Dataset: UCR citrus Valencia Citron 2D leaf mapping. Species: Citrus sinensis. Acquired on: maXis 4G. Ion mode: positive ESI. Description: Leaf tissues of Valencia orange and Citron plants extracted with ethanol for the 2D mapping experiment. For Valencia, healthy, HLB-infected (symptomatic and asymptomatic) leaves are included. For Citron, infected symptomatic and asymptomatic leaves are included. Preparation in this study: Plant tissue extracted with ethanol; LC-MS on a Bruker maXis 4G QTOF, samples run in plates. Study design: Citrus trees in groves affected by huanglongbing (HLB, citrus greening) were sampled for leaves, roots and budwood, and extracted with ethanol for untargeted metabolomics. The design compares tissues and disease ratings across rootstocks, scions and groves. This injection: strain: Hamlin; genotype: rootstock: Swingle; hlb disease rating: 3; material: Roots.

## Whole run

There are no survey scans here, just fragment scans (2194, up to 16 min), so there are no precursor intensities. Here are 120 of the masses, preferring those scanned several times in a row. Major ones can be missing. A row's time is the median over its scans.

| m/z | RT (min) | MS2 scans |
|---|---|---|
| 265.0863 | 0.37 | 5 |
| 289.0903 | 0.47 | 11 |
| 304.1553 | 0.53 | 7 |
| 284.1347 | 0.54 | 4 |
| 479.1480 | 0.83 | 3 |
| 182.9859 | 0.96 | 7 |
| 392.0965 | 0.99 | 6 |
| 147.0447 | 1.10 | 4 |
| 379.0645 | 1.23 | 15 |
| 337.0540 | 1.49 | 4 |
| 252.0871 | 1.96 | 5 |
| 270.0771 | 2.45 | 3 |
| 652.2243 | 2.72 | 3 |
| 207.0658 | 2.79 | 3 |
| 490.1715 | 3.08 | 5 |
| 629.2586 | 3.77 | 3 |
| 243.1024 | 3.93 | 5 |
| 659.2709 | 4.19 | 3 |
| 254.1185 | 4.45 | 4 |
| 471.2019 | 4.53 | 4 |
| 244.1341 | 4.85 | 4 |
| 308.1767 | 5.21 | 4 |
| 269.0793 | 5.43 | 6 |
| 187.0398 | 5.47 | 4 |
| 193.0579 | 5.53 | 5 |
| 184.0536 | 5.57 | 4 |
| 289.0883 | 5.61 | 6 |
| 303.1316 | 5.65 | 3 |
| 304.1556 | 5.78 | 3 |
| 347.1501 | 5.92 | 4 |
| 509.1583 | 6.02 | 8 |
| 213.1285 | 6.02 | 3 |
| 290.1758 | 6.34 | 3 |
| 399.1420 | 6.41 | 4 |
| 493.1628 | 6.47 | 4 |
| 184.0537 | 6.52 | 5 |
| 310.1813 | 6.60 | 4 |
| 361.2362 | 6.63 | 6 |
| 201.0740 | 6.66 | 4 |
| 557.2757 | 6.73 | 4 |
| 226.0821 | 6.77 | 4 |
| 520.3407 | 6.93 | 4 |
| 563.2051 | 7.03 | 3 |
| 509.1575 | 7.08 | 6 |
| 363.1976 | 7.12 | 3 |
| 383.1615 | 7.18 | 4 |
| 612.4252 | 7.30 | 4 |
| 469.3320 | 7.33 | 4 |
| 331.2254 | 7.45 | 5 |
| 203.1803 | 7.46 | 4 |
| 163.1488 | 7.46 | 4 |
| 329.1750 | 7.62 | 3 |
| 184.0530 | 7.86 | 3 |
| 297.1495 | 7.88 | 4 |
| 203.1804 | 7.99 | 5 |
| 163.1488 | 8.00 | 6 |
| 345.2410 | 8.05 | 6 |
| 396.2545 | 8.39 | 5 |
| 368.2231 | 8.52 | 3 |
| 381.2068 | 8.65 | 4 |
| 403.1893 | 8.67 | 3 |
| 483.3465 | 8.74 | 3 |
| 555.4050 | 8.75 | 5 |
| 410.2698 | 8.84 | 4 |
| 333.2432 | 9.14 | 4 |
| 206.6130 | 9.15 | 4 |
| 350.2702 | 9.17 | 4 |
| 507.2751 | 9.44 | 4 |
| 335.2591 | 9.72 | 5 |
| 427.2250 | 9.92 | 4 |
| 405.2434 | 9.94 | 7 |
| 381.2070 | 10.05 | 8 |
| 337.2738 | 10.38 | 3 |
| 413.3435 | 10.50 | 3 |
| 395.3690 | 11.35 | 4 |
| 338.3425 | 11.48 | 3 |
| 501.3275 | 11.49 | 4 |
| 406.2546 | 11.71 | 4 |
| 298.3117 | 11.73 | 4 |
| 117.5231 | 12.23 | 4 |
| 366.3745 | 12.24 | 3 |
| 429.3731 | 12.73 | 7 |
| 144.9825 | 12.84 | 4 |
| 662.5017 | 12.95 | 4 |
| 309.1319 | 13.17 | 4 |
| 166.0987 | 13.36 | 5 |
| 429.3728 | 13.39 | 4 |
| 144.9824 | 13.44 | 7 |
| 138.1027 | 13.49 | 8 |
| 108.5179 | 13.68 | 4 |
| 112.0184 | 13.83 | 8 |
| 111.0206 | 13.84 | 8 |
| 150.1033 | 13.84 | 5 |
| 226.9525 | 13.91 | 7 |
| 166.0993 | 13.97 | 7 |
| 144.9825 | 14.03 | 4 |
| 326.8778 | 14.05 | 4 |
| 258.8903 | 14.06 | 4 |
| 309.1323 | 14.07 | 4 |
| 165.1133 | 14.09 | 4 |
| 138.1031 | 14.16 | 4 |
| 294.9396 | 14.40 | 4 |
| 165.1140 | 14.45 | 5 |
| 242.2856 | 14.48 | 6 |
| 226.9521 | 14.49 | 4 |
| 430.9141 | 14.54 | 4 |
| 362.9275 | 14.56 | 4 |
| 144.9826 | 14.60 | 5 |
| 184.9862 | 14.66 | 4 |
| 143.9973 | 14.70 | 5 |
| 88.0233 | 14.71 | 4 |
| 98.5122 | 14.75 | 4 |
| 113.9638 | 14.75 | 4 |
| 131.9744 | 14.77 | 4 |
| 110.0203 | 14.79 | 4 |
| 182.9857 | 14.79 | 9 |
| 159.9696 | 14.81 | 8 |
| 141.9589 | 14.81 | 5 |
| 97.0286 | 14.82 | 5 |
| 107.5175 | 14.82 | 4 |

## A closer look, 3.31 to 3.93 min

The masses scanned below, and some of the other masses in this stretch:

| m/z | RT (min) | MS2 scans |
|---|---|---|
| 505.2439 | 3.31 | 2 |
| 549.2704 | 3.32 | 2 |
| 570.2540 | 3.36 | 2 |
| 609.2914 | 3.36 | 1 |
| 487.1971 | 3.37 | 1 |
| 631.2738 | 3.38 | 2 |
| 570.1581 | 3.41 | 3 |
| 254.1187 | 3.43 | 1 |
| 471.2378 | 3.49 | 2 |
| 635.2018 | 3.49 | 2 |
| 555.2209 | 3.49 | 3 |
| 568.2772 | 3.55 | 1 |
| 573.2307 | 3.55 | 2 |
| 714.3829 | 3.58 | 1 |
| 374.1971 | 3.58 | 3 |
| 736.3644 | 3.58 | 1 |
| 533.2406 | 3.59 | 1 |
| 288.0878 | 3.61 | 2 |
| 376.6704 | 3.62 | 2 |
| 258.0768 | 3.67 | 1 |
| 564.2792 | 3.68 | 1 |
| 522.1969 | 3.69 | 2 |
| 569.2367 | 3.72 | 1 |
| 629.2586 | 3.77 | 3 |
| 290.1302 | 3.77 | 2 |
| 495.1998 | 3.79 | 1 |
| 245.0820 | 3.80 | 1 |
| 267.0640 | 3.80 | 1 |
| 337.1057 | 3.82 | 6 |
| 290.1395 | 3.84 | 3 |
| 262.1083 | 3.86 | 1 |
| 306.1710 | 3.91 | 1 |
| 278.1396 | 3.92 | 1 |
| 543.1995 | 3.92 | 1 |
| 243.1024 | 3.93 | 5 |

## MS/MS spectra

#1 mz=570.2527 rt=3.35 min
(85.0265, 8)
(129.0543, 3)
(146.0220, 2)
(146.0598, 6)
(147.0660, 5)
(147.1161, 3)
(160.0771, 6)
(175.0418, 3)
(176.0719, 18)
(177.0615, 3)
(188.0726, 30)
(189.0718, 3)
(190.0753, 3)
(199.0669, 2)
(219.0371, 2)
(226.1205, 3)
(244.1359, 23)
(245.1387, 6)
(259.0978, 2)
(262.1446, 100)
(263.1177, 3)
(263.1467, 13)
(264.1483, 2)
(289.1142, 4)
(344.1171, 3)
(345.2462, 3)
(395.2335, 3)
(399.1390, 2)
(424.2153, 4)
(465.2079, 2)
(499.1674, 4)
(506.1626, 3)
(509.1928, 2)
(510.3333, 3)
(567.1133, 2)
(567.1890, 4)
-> Ion C27H40NO12+, likely [M+H]+ of C27H39NO12; structure open.
Peak formulas, by exact mass: 146.0598 C9H8NO+; 147.0660 C6H11O4+; 160.0771 C10H10NO+; 176.0719 C10H10NO2+; 188.0726 C11H10NO2+; 244.1359 C15H18NO2+; 262.1446 C15H20NO3+

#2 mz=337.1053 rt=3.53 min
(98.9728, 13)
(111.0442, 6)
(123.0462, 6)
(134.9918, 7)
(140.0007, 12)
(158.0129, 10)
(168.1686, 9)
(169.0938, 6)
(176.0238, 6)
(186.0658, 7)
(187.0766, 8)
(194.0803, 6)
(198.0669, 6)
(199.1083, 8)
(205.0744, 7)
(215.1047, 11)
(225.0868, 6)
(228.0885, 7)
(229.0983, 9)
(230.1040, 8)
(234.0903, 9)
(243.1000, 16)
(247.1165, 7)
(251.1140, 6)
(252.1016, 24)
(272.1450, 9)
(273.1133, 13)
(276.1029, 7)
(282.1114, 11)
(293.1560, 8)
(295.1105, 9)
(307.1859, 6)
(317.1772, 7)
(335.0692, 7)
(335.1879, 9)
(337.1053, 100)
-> Tentative composition C20H17O5+. A better scan would help confirm this.

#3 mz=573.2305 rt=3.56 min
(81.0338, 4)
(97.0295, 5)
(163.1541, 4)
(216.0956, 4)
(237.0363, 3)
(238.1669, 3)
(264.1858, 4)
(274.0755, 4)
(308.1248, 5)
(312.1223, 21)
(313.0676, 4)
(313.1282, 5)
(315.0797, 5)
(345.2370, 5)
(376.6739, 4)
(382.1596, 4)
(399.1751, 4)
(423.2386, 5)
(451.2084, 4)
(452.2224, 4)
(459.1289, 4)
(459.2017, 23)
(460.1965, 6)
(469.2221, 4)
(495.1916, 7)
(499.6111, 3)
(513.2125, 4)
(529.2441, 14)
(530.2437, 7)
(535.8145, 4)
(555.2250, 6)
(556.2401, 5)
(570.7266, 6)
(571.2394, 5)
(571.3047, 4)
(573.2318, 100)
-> Neutral losses: H2O to 555.2250, CO2 to 529.2441, C2H4O2 to 513.2125. Tentative formulas, best first: C28H38NaO11+, score 0.09.

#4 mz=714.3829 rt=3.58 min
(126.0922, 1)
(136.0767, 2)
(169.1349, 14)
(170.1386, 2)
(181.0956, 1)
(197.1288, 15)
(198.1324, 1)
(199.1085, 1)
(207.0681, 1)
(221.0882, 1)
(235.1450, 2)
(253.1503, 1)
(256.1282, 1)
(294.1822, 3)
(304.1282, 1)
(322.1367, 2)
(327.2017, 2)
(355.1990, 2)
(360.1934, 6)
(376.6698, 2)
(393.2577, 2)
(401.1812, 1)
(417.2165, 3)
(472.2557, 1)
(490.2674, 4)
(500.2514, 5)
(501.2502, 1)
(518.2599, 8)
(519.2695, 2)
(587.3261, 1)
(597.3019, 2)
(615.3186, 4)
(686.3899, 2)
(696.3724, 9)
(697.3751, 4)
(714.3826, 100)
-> Ion C35H52N7O9+, likely [M+H]+ of C35H51N7O9; structure open.
Ranked candidates for C35H51N7O9 [M+H]+: CC(C)C1NC(=O)C2CCCN2C(=O)C(C(C)C)NC(=O)C2CCCN2C(=O)C(C(C)O)NC(=O)CNC(=O)C(Cc2ccc(O)cc2)NC1=O (in silico) (21%); other (79%)
Peak formulas, by exact mass: 126.0922 C7H12NO+; 136.0767 C8H10NO+; 169.1349 C9H17N2O+; 197.1288 C10H17N2O2+; 199.1085 C9H15N2O3+; 207.0681 C12H7N4+; 221.0882 C6H13N4O5+; 235.1450 C13H19N2O2+; 253.1503 C8H21N4O5+; 294.1822 C15H24N3O3+; 615.3186 C30H43N6O8+ loss of C5H9NO; 686.3899 C34H52N7O8+ loss of CO; 696.3724 C35H50N7O8+ loss of H2O; 714.3826 C35H52N7O9+ (precursor)

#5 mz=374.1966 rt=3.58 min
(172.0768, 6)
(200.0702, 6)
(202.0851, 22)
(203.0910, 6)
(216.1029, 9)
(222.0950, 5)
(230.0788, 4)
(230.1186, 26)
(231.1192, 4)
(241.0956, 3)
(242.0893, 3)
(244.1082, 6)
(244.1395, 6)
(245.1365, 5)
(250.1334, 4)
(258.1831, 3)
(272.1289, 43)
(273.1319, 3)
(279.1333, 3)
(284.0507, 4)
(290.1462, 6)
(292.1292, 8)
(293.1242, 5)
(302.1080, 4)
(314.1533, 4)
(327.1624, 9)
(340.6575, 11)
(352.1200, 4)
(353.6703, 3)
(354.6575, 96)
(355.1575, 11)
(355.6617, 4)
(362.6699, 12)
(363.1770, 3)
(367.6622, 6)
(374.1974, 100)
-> Composition C21H28NO5+; not identified further. A better scan would help confirm this.

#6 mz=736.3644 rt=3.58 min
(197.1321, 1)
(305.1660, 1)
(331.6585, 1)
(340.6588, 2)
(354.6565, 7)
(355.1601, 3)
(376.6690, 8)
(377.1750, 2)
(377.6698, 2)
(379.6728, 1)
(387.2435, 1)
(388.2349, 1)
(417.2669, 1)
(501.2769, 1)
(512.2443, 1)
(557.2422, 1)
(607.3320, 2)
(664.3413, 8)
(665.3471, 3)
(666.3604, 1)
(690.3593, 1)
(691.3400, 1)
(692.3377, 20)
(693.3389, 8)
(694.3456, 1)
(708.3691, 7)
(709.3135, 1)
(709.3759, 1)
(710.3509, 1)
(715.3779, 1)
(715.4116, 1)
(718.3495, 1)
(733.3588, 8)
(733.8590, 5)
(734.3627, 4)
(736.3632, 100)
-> Appears at about the same time as scan 4, and together they fit one molecule, C35H51N7O9, as [M+H]+ there and [M+Na]+ here. That would make the ion C35H51N7NaO9+.
Peak formulas, by exact mass: 690.3593 C34H49N7NaO7+ loss of CH2O2; 691.3400 C34H48N6NaO8+ loss of CH3NO; 694.3456 C34H49N5NaO9+ loss of CH2N2; 708.3691 C34H51N7NaO8+ loss of CO; 718.3495 C35H49N7NaO8+ loss of H2O; 736.3632 C35H51N7NaO9+ (precursor)

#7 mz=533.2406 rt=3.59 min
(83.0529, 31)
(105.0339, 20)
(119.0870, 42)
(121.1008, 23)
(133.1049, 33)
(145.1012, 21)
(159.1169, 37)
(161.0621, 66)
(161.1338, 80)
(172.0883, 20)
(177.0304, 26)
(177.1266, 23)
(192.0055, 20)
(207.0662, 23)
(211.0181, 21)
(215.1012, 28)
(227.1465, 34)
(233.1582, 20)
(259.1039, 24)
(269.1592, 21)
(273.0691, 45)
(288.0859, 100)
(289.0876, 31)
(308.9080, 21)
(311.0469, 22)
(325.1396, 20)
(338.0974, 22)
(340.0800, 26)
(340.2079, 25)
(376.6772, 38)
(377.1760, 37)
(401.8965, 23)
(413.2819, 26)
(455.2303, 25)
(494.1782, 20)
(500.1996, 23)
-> Tentative composition C28H37O10+. A better scan would help confirm this.

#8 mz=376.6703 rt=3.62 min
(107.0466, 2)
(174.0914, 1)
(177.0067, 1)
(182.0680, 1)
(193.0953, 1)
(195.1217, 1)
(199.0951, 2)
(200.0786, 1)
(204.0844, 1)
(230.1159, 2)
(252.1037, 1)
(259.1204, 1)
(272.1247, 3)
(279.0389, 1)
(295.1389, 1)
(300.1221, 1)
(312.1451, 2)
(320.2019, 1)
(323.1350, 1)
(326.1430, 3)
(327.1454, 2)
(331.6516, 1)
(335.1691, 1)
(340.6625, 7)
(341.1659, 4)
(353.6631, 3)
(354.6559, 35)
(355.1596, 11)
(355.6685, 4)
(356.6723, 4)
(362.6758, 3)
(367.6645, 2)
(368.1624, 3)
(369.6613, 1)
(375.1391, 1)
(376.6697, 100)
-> Likely inorganic or metal-containing ion. A better scan would help confirm this.

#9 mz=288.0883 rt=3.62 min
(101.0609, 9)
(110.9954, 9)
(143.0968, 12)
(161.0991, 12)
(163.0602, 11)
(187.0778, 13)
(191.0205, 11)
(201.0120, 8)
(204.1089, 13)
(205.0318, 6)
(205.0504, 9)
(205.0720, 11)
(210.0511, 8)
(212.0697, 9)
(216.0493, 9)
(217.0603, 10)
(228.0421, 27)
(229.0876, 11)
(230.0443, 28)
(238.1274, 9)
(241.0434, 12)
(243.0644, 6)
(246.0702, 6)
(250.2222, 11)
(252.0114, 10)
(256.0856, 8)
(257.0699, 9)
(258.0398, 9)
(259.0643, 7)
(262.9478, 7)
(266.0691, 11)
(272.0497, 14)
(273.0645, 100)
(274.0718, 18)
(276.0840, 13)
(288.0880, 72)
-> Ion C15H14NO5+, likely [M+H]+ of C15H13NO5; structure open. A better scan would help confirm this.
Peak formulas, by exact mass: 101.0609 C5H9O2+; 205.0504 C11H9O4+ loss of C4H5NO; 212.0697 C13H10NO2+ loss of C2H4O3; 229.0876 C14H13O3+ loss of CHNO2; 230.0443 C12H8NO4+ loss of C3H6O; 243.0644 C14H11O4+ loss of CH3NO; 258.0398 C13H8NO5+ loss of C2H6; 274.0718 C14H12NO5+ loss of CH2; 288.0880 C15H14NO5+ (precursor)

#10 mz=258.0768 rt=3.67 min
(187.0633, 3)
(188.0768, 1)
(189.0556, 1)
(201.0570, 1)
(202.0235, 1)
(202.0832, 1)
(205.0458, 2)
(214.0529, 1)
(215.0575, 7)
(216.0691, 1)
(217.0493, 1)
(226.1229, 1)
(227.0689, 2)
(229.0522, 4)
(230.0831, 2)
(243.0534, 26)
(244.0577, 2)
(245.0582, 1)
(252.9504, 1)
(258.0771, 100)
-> Ion C14H12NO4+, likely [M+H]+ of C14H11NO4; structure open.
Peak formulas, by exact mass: 217.0493 C12H9O4+ loss of C2H3N; 229.0522 C13H9O4+ loss of CH3N; 230.0831 C13H12NO3+ loss of CO; 258.0771 C14H12NO4+ (precursor)

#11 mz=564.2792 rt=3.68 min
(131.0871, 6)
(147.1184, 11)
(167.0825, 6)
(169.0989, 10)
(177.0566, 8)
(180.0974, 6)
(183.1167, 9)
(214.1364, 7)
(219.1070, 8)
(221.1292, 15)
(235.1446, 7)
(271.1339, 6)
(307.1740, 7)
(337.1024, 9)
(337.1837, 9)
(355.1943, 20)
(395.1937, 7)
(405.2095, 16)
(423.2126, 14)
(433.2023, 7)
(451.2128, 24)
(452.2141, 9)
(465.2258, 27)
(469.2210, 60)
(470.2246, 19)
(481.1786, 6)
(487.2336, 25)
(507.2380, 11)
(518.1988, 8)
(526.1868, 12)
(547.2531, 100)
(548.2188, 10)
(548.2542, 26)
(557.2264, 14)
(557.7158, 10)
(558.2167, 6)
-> Tentative composition C29H42NO10+.
Peak formulas, by exact mass: 131.0871 C10H11+; 147.1184 C11H15+; 177.0566 C10H9O3+; 183.1167 C14H15+; 271.1339 C17H19O3+; 307.1740 C14H27O7+; 395.1937 C17H31O10+; 433.2023 C27H29O5+; 451.2128 C27H31O6+; 465.2258 C28H33O6+; 469.2210 C27H33O7+; 487.2336 C27H35O8+ loss of C2H7NO2; 547.2531 C29H39O10+ loss of NH3

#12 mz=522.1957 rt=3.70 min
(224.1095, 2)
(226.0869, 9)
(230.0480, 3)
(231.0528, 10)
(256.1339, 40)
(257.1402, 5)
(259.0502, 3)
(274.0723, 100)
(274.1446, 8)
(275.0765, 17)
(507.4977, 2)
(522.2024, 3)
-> Tentative composition C25H32NO11+. A better scan would help confirm this.
Peak formulas, by exact mass: 226.0869 C14H12NO2+; 256.1339 C16H18NO2+; 274.0723 C14H12NO5+; 274.1446 C16H20NO3+; 522.2024 C25H32NO11+ (precursor)

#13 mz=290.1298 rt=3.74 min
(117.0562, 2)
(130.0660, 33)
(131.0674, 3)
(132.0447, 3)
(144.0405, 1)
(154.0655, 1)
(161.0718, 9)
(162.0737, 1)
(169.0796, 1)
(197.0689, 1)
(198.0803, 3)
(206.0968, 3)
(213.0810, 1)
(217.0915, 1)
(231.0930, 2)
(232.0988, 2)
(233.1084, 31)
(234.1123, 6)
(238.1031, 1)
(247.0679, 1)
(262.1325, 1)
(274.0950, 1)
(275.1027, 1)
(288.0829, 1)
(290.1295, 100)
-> Ion C18H16N3O+, likely [M+H]+ of C18H15N3O; structure open.
Peak formulas, by exact mass: 130.0660 C9H8N+; 132.0447 C8H6NO+; 161.0718 C9H9N2O+; 206.0968 C15H12N+ loss of C3H4N2O; 231.0930 C16H11N2+ loss of C2H5NO; 233.1084 C16H13N2+ loss of C2H3NO; 290.1295 C18H16N3O+ (precursor)

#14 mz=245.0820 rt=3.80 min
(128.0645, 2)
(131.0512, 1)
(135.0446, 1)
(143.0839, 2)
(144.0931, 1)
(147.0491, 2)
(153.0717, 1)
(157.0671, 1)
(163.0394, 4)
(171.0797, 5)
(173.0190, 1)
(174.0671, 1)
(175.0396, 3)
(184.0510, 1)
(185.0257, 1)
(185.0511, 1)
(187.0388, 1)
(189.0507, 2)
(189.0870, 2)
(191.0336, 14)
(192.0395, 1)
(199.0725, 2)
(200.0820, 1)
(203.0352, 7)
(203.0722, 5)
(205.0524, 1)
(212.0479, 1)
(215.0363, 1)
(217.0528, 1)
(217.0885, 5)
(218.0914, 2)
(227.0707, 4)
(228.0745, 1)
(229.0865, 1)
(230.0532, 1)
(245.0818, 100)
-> Composition C14H13O4+; not identified further. Likely class: Coumarins and derivatives.
Peak formulas, by exact mass: 135.0446 C8H7O2+; 153.0717 C12H9+ loss of C2H4O4; 163.0394 C9H7O3+ loss of C5H6O; 171.0797 C12H11O+ loss of C2H2O3; 175.0396 C10H7O3+ loss of C4H6O; 187.0388 C11H7O3+ loss of C3H6O; 191.0336 C10H7O4+ loss of C4H6; 203.0352 C11H7O4+ loss of C3H6; 203.0722 C12H11O3+ loss of C2H2O; 215.0363 C12H7O4+ loss of C2H6; 217.0885 C13H13O3+ loss of CO; 227.0707 C14H11O3+ loss of H2O; 245.0818 C14H13O4+ (precursor)

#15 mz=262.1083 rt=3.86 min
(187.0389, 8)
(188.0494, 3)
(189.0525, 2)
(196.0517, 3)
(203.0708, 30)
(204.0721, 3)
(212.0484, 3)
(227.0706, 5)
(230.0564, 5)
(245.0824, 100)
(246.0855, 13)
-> Composition C14H16NO4+; not identified further.
Peak formulas, by exact mass: 187.0389 C11H7O3+ loss of C3H9NO; 203.0708 C12H11O3+ loss of C2H5NO; 227.0706 C14H11O3+ loss of H2O + NH3; 245.0824 C14H13O4+ loss of NH3

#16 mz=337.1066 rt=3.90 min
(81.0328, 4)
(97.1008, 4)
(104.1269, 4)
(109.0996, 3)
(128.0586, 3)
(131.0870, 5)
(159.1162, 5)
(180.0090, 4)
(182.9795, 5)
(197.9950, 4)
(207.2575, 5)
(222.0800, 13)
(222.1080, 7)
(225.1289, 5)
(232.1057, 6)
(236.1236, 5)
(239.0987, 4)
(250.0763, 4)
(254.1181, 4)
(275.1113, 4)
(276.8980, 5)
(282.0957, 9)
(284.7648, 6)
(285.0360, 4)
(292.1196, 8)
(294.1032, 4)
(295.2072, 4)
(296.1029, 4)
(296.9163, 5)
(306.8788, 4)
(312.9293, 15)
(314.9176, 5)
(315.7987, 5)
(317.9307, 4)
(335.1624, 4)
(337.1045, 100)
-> Tentative composition C18H18NaO5+. A better scan would help confirm this.

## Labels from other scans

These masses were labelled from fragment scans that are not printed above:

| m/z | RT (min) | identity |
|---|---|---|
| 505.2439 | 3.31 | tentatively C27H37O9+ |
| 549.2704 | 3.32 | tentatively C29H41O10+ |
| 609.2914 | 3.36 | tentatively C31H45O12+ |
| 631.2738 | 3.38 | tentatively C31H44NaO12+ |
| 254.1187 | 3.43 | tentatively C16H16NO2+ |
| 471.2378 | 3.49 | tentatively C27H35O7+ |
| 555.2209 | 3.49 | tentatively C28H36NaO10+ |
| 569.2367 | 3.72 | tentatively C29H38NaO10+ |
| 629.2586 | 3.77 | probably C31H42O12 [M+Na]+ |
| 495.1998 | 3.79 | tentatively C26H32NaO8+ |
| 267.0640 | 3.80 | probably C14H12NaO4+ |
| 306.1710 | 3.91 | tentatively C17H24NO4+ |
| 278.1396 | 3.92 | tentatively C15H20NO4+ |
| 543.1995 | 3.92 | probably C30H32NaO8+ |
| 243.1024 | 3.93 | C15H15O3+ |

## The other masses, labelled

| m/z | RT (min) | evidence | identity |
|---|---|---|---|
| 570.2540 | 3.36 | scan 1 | probably C27H39NO12 [M+H]+ |
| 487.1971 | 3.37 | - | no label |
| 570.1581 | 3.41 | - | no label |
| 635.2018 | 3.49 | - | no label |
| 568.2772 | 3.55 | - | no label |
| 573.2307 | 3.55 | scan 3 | no label |
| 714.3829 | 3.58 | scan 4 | probably C35H51N7O9 [M+H]+ |
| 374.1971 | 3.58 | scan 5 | probably C21H28NO5+ |
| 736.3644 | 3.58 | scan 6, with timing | probably [M+Na]+ of the molecule that gives 714.3829 (C35H51N7O9) |
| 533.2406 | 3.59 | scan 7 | tentatively C28H37O10+ |
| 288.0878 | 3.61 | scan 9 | probably C15H13NO5 [M+H]+ |
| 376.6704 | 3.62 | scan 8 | probably an inorganic or metal-containing ion |
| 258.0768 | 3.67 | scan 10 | probably C14H11NO4 [M+H]+ |
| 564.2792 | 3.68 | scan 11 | tentatively C29H42NO10+ |
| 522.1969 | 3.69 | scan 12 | tentatively C25H32NO11+ |
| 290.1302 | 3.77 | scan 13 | probably C18H15N3O [M+H]+ |
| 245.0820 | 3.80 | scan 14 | C14H13O4+ |
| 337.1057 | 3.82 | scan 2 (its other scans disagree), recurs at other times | tentatively C20H17O5+ (perhaps background, or a peak's tail) |
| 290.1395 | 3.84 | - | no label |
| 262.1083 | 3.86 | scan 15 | C14H16NO4+ |

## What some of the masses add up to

- At 3.58 min, 2 masses probably come from one molecule, C35H51N7O9: 714.3829 [M+H]+ and 736.3644 [M+Na]+.